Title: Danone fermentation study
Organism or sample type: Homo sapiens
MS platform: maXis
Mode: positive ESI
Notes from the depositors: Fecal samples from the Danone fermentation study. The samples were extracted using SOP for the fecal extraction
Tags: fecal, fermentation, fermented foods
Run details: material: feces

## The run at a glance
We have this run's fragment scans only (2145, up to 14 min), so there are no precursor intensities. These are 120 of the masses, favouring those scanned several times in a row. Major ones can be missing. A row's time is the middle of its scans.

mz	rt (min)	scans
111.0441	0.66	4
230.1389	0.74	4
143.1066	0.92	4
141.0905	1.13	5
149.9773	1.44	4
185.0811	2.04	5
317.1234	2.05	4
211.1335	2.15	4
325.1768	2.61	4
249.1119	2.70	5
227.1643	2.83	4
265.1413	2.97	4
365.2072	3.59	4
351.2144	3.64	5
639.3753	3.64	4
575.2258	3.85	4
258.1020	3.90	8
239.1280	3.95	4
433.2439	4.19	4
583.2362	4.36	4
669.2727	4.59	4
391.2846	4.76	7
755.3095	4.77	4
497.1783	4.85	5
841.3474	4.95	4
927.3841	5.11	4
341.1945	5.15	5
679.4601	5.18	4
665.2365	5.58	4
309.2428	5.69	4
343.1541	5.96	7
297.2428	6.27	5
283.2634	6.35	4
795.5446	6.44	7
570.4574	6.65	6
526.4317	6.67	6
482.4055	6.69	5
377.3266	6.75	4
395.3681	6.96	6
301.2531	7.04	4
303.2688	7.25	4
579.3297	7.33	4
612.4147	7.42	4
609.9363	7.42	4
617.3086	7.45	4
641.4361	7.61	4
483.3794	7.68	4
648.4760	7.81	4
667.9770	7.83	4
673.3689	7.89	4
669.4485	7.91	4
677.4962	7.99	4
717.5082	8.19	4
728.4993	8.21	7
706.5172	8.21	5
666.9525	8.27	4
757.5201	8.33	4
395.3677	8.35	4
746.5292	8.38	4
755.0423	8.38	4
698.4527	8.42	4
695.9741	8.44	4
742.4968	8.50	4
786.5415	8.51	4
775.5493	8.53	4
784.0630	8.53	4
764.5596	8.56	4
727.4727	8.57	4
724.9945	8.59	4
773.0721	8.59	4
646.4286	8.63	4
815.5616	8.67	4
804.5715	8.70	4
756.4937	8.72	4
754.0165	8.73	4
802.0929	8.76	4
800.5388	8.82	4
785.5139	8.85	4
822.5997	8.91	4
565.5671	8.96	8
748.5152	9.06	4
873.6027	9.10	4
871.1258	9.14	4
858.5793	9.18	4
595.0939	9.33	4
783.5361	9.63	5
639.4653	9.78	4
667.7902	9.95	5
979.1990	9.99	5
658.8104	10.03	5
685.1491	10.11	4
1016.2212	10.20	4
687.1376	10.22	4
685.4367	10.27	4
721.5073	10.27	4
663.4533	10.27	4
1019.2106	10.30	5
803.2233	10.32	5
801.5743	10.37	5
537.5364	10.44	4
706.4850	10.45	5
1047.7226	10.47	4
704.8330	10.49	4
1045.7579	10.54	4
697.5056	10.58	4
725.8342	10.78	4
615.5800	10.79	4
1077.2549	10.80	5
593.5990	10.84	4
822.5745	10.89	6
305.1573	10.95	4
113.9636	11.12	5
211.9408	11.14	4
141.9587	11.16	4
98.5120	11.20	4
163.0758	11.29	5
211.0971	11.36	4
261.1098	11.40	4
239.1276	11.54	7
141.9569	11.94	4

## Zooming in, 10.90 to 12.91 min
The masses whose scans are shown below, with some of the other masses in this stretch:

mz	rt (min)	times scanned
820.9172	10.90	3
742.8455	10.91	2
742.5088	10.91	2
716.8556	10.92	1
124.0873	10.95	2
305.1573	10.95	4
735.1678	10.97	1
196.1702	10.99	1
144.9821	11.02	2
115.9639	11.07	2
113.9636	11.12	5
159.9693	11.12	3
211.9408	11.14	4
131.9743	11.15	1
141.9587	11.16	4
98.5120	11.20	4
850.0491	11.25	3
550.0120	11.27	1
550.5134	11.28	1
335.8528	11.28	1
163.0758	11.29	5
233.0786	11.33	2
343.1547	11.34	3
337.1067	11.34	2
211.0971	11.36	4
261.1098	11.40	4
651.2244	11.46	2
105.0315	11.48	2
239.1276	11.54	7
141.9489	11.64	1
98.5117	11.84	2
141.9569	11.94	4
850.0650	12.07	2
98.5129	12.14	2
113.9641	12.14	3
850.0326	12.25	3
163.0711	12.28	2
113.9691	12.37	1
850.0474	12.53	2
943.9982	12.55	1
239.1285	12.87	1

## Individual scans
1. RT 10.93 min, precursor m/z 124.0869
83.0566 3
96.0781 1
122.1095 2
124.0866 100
The ion is C6H10N3+.

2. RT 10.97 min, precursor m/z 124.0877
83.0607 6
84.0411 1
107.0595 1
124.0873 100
The ion is C6H10N3+. Confidence 1.00. Likely class: Diazines.
Annotated peaks: 124.0873: precursor; 107.0595: C6H7N2+ loss of NH3; 83.0607: C4H7N2+ loss of C2H3N

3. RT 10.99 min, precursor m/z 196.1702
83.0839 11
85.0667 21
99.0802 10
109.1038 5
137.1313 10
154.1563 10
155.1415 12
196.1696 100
Best ion formula, uncertain: C12H22NO+. A better scan would help confirm this.

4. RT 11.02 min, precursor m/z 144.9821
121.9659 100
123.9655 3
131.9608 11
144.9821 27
Reads as inorganic or metal-containing ion. Confidence 0.80.

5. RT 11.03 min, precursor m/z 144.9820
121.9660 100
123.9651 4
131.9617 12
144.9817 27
Reads as inorganic or metal-containing ion. Confidence 0.80.

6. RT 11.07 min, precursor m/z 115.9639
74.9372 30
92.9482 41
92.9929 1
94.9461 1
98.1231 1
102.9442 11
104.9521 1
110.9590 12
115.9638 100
Reads as inorganic or metal-containing ion. Confidence 0.80.

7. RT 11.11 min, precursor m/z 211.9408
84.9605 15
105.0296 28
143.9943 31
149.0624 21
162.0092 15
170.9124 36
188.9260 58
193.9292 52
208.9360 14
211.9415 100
Reads as inorganic or metal-containing ion. Confidence 0.65.

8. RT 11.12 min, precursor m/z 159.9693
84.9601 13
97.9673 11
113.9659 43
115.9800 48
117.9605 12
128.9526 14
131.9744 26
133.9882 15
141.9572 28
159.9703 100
Reads as inorganic or metal-containing ion. Confidence 0.80.

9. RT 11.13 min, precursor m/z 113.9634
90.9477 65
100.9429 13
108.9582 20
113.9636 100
Reads as iron adduct ion (FeC2H4NO+). Confidence 0.96.

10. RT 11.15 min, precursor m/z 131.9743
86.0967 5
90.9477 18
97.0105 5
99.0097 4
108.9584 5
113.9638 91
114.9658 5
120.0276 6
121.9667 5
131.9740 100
Reads as inorganic or metal-containing ion. Confidence 0.80.

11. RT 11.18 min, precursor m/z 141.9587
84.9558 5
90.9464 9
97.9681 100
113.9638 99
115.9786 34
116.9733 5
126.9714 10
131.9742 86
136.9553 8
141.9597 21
Reads as inorganic or metal-containing ion. Confidence 0.80.

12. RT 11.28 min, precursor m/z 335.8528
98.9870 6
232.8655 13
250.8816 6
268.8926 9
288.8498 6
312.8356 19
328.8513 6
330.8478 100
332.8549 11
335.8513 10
Reads as inorganic or metal-containing ion. Confidence 0.65.

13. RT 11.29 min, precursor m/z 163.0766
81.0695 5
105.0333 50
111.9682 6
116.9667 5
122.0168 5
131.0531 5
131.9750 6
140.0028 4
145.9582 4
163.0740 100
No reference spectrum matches. No confident formula. Low-mass fragments fit 81.0695 C6H9+.

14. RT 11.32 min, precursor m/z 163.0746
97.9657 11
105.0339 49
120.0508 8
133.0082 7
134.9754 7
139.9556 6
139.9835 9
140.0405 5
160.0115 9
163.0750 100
The ion is C10H11O2+. A better scan would help confirm this.

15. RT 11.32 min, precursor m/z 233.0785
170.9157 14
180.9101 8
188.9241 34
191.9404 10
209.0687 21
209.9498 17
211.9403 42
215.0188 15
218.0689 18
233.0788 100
The ion is C11H14NaO4+. This ion alone may not settle the call. Some main peaks are unassigned, so the spectrum may be mixed.

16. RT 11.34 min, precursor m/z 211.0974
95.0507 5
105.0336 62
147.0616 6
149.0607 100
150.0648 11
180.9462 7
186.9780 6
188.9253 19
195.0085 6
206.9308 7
The ion is C11H15O4+. A better scan would help confirm this.

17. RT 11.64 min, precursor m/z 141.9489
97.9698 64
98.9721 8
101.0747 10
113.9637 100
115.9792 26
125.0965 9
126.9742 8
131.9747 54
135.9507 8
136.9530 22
Reads as inorganic or metal-containing ion. Confidence 0.80.

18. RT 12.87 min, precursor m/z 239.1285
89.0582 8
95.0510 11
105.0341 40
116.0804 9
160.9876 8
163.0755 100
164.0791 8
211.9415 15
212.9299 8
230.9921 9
Ion C13H19O4+, likely [M+H]+ of C13H18O4; structure open. Confidence 0.92. Likely class: Benzene and substituted derivatives. A better scan would help confirm this.
Annotated peaks: 163.0755: C10H11O2+ loss of C3H8O2; 105.0341: C7H5O+ loss of C6H14O3

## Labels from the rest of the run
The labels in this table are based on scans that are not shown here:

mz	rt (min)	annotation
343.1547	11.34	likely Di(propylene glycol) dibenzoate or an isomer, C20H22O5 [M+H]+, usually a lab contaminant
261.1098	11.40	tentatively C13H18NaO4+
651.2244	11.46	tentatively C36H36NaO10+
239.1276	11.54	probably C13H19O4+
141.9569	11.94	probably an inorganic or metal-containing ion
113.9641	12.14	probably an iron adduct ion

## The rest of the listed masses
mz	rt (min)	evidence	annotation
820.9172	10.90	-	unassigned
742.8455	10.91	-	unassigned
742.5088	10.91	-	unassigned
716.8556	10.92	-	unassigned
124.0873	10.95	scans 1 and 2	probably C6H10N3+
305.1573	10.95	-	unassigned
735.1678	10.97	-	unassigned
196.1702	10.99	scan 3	tentatively C12H22NO+
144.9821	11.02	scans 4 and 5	probably an inorganic or metal-containing ion
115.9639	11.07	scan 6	probably an inorganic or metal-containing ion
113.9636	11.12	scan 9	probably an iron adduct ion
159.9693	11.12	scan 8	probably an inorganic or metal-containing ion
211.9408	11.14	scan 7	probably an inorganic or metal-containing ion
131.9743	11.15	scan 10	probably an inorganic or metal-containing ion
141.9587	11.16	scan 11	probably an inorganic or metal-containing ion
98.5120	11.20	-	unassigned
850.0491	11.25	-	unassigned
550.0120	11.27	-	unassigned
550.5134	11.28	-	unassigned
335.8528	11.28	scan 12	probably an inorganic or metal-containing ion
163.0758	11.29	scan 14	probably C10H11O2+
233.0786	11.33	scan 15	probably C11H14NaO4+ (the spectrum may be mixed)
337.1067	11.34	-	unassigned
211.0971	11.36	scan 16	probably C11H15O4+
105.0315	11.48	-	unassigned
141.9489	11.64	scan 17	probably an inorganic or metal-containing ion
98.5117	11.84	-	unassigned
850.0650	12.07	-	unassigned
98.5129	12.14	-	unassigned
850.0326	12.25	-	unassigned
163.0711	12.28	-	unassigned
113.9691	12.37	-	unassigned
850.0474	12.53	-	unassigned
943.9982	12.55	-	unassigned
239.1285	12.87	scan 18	probably C13H18O4 [M+H]+